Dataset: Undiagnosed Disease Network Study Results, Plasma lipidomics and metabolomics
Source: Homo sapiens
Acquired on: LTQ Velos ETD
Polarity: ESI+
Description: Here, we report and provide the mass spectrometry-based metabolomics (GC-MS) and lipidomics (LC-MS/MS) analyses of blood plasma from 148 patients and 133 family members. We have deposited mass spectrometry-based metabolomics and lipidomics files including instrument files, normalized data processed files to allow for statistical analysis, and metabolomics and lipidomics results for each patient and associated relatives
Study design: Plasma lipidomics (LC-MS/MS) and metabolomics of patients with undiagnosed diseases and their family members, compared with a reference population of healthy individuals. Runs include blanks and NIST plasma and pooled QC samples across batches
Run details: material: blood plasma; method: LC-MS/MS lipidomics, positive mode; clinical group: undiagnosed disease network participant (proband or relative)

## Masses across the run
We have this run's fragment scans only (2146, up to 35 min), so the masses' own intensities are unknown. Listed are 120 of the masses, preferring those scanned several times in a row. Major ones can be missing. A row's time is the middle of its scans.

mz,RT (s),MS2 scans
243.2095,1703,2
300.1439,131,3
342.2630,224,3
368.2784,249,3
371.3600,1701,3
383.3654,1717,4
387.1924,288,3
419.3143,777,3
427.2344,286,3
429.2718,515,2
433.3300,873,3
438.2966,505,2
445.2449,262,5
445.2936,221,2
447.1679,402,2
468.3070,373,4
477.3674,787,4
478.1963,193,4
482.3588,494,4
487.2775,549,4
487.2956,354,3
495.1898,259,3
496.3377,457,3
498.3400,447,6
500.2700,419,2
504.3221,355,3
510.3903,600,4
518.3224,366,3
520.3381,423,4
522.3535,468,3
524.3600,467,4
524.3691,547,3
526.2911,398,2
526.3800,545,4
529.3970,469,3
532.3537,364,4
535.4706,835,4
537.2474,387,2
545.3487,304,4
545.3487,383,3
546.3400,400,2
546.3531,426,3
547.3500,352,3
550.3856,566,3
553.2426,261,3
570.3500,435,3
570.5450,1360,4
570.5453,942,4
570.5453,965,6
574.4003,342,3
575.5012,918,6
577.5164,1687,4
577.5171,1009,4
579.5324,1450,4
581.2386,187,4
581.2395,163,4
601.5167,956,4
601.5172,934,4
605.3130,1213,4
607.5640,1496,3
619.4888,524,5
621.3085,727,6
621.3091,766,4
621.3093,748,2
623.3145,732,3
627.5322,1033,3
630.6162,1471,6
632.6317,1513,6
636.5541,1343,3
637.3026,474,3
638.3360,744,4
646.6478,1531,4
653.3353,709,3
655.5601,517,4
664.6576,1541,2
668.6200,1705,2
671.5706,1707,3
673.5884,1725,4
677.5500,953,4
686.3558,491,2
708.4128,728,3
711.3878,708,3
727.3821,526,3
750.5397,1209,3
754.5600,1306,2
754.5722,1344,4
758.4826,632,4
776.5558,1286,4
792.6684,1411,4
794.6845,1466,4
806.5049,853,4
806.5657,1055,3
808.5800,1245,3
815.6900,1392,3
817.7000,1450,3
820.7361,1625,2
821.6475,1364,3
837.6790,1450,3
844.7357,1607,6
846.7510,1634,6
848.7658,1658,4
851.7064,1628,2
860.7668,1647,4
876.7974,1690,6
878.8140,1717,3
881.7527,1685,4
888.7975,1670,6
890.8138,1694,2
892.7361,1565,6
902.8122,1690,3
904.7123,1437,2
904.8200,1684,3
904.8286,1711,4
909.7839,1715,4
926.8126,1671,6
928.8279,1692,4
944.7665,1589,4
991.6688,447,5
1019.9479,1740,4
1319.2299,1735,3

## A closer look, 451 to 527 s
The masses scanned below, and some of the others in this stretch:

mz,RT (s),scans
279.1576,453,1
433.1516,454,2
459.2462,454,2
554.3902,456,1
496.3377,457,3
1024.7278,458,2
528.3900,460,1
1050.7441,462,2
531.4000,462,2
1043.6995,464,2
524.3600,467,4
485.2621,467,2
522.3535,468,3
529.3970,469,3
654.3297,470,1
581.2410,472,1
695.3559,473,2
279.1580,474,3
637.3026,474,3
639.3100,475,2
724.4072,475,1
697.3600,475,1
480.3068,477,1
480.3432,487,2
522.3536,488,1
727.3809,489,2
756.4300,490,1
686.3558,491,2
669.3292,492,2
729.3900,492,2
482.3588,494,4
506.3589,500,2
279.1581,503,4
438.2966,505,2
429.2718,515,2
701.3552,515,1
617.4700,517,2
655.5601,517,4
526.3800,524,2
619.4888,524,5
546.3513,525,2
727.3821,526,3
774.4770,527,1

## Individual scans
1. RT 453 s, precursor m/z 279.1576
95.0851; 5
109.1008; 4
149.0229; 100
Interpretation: Tentatively Dibutyl phthalate, CCCCOC(=O)c1ccccc1C(=O)OCCCC or a related isomer (C16H22O4, [M+H]+). Class: Benzene and substituted derivatives.
Fragment ions: 95.0851 C7H11+; 109.1008 C8H13+; 149.0229 C8H5O3+

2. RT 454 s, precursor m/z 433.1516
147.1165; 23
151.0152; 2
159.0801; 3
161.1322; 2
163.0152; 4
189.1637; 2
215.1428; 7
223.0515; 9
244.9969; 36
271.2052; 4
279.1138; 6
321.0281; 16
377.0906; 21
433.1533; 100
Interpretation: Neutral losses: C4H8 to 377.0906. By mass alone: 161.1322 C12H17+, 147.1165 C11H15+. Ranked ion formulas (unconfirmed): C19H31O7P2+, score 0.13.

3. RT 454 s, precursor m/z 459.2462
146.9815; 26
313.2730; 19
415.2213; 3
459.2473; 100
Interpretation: Tentatively C=COP(=O)(O)OCC(O)COC(=O)CCCCCCCCCCCCCCC or a related isomer (C21H41O7P, [M+Na]+). Class: Glycerophospholipids.
Fragment ions: 146.9815 C2H5NaO4P+; 313.2730 C19H37O3+; 415.2213 C19H37NaO6P+; 459.2473 precursor
Possible structures for C21H41O7P [M+Na]+ (probability): C=COP(=O)(O)OCC(O)COC(=O)CCCCCCCCCCCCCCC: 25%; CCCCCCCCCCCCCCCC(=O)OCC(O)COP1(=O)OCCO1 (in silico): 10%; none of these: 65%

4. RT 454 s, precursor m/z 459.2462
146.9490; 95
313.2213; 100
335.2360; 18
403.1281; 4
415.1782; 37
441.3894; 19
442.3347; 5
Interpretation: Tentative composition C21H41NaO7P+. A better scan would help confirm this.

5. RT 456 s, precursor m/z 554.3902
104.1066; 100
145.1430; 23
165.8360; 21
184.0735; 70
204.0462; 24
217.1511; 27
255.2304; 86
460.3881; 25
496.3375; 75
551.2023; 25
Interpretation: Tentative composition C26H57N3O7P+. A better scan would help confirm this.
Fragment ions: 104.1066 C5H14NO+; 184.0735 C5H15NO4P+; 255.2304 C16H31O2+; 496.3375 C24H51NO7P+

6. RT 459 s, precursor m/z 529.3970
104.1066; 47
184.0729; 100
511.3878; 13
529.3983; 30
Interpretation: Neutral losses: H2O to 511.3878. Ranked ion formulas (unconfirmed): C32H53N2O4+, score 0.82. The first would be C32H52N2O4 as [M+H]+. Assuming C32H53N2O4+: assigned product ions: 511.3878 C32H51N2O3+, 104.1066 C5H14NO+.

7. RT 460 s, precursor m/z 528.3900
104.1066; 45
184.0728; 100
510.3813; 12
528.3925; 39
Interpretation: Neutral losses: H2O to 510.3813. By mass alone: 104.1066 C5H14NO+. Often a marker: 104.1066 (choline); isomers are possible. Ranked ion formulas (unconfirmed): C28H55N3O4P+, score 0.11.

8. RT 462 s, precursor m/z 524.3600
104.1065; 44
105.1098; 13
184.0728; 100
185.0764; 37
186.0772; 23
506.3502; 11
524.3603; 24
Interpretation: Tentative composition C26H53NO7P+. Class: Glycerophospholipids. The selected precursor is its M+2 isotope peak.

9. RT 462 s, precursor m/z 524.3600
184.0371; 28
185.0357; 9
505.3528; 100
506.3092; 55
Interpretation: Tentative composition C26H53NO7P+. Class: Glycerophospholipids. The selected precursor is its M+2 isotope peak.

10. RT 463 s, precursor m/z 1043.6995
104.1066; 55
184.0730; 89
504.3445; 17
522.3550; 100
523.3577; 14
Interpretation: The ion is C52H105N2O14P2+. Class: Glycerophospholipids.
Fragment ions: 104.1066 C5H14NO+; 184.0730 C5H15NO4P+

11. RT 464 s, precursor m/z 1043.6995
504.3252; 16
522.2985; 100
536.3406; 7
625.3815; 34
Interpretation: The ion is C52H105N2O14P2+. A better scan would help confirm this. Much of the strong signal is not assigned to this ion.

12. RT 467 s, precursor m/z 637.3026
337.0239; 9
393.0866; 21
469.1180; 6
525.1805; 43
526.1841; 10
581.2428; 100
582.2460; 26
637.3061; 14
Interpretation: Tentative composition C33H51O8P2+.
Fragment ions: 337.0239 C11H15O8P2+; 393.0866 C15H23O8P2+; 469.1180 C21H27O8P2+; 525.1805 C25H35O8P2+; 581.2428 C29H43O8P2+; 637.3061 precursor
Possible structures for C33H50O8P2 [M+H]+ (probability): CC(C)(C)c1ccc(OP2(=O)OCC3(CO2)COP(=O)(Oc2ccc(C(C)(C)C)cc2C(C)(C)C)OC3)c(C(C)(C)C)c1: 47%; none of these: 53%

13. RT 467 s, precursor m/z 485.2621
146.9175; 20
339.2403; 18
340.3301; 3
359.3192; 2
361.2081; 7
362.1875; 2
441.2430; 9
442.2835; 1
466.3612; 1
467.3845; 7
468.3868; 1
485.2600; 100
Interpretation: The ion is C23H43NaO7P+. A better scan would help confirm this.

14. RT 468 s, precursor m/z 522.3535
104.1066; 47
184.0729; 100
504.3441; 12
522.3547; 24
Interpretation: lysophosphatidylcholine; LPC 18:1; C26H52NO7P; [M+H]+.
Fragment ions: 104.1066 C5H14NO+; 184.0729 C5H15NO4P+; 504.3441 C26H51NO6P+; 522.3547 precursor

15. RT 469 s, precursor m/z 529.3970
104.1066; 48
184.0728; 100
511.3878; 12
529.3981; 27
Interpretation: Neutral losses: H2O to 511.3878. Ranked ion formulas (unconfirmed): C32H53N2O4+, score 0.81. The first would be C32H52N2O4 as [M+H]+. Assuming C32H53N2O4+: peaks explained: 511.3878 C32H51N2O3+, 104.1066 C5H14NO+.

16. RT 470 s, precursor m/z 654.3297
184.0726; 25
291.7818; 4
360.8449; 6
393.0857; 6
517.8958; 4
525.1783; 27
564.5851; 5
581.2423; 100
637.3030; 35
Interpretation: Tentative composition C33H54NO8P2+.
Fragment ions: 184.0726 C5H15NO4P+; 393.0857 C15H23O8P2+; 525.1783 C25H35O8P2+; 581.2423 C29H43O8P2+; 637.3030 C33H51O8P2+

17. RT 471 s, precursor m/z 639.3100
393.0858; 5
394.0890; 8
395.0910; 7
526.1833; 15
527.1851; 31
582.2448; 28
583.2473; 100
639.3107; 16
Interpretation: Neutral losses: C4H8 to 583.2473. Ranked ion formulas (unconfirmed): C31H47N2O12+, score 0.16.

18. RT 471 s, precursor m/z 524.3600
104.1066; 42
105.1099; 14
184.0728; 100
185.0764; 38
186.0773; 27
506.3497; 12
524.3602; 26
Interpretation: The ion is C26H53NO7P+. Class: Glycerophospholipids. The selected precursor is its M+2 isotope peak.

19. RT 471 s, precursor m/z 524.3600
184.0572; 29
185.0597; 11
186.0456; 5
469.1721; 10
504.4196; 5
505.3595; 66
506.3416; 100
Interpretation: Tentative composition C26H53NO7P+. The selected precursor is its M+2 isotope peak.

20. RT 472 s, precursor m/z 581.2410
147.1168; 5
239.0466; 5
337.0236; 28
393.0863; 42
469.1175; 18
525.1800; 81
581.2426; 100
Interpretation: Neutral losses: C4H8 to 525.1800. By mass alone: 147.1168 C11H15+. Ranked ion formulas (unconfirmed): C29H43O8P2+, score 0.19.

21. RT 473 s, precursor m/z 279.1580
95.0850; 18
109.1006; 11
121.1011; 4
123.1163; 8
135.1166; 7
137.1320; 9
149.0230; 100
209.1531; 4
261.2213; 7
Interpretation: Likely formula C16H22O4 ([M+H]+, ion C16H23O4+). Class: Benzene and substituted derivatives.
Fragment ions: 95.0850 C7H11+; 109.1006 C8H13+; 121.1011 C9H13+; 123.1163 C9H15+; 135.1166 C10H15+; 137.1320 C10H17+; 149.0230 C8H5O3+; 209.1531 C13H21O2+

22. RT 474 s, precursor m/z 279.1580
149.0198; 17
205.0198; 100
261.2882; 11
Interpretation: Tentative composition C16H23O4+. Much of the strong signal is not assigned to this ion.

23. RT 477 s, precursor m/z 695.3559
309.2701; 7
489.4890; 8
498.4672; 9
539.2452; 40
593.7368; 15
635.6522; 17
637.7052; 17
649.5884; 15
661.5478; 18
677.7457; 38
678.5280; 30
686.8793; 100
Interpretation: Tentative composition C35H57N2O8P2+. This ion alone may not settle the call. Much of the strong signal is not assigned to this ion.

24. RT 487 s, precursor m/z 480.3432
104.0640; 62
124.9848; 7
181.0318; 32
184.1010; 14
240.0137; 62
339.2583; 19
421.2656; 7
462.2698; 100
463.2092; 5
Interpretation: The ion is C24H51NO6P+. A better scan would help confirm this.

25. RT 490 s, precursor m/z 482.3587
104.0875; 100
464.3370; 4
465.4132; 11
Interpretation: The ion is C24H53NO6P+. A better scan would help confirm this. Much of the strong signal is not assigned to this ion.

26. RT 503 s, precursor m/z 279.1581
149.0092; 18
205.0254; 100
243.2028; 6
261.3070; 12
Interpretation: The ion is C16H23O4+. A better scan would help confirm this. Much of the strong signal is not assigned to this ion.

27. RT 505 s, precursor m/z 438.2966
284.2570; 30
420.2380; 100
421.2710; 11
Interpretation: The ion is C21H45NO6P+. A better scan would help confirm this. Much of the strong signal is not assigned to this ion.

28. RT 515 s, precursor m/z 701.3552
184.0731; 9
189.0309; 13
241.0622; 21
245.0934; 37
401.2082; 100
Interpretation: Tentative composition C35H59O10P2+.
Fragment ions: 189.0309 C7H10O4P+; 241.0622 C11H14O4P+; 245.0934 C11H18O4P+; 401.2082 C20H34O6P+

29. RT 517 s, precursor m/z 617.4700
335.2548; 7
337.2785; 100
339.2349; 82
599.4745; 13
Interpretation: Tentative composition C36H66NaO6+. A better scan would help confirm this.

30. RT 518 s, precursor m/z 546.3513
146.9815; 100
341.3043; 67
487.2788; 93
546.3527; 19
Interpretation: Likely the lipid LPC 18:0 (C26H54NO7P, [M+Na]+).
Fragment ions: 146.9815 C2H5NaO4P+; 341.3043 C21H41O3+; 487.2788 C23H45NaO7P+; 546.3527 precursor

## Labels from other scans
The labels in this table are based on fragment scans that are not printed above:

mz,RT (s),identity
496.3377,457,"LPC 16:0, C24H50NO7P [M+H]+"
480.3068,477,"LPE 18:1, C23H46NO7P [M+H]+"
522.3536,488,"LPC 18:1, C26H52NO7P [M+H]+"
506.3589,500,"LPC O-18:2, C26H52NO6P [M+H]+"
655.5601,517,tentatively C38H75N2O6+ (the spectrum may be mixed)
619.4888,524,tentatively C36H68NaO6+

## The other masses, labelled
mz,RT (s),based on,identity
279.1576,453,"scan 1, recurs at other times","tentatively Dibutyl phthalate or an isomer, C16H22O4 [M+H]+, usually a lab contaminant (perhaps background, or a peak's tail)"
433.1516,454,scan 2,not assigned
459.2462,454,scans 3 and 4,"tentatively C=COP(=O)(O)OCC(O)COC(=O)CCCCCCCCCCCCCCC or an isomer, C21H41O7P [M+Na]+"
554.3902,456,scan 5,tentatively C26H57N3O7P+
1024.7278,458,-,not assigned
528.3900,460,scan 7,not assigned
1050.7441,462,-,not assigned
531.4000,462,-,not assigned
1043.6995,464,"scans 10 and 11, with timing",probably [2M+H]+ of the molecule that gives 522.3535 (LPC 18:1)
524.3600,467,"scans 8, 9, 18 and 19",perhaps an isotope peak of C26H53NO7P+
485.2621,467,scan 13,probably C23H43NaO7P+
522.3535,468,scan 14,"LPC 18:1, C26H52NO7P [M+H]+"
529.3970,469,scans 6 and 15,not assigned
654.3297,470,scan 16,tentatively C33H54NO8P2+
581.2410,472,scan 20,not assigned
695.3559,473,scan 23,tentatively C35H57N2O8P2+ (the spectrum may be mixed)
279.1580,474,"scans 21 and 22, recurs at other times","probably C16H22O4 [M+H]+ (perhaps background, or a peak's tail)"
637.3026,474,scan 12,tentatively C33H51O8P2+
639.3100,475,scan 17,not assigned
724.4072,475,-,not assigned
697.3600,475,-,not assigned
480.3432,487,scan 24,probably C24H51NO6P+
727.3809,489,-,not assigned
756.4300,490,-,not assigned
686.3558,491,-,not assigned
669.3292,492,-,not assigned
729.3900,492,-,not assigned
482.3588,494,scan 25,probably C24H53NO6P+ (the spectrum may be mixed)
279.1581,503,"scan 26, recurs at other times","probably C16H23O4+ (the spectrum may be mixed) (perhaps background, or a peak's tail)"
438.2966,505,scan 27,probably C21H45NO6P+ (the spectrum may be mixed)
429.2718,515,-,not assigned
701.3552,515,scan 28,tentatively C35H59O10P2+
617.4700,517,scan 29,tentatively C36H66NaO6+
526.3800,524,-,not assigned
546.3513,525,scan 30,"likely LPC 18:0, C26H54NO7P [M+Na]+"
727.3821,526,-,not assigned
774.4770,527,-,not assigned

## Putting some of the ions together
- At 468 s, 2 masses probably come from one molecule, LPC 18:1 (C26H52NO7P): 522.3535 [M+H]+ and 1043.6995 [2M+H]+.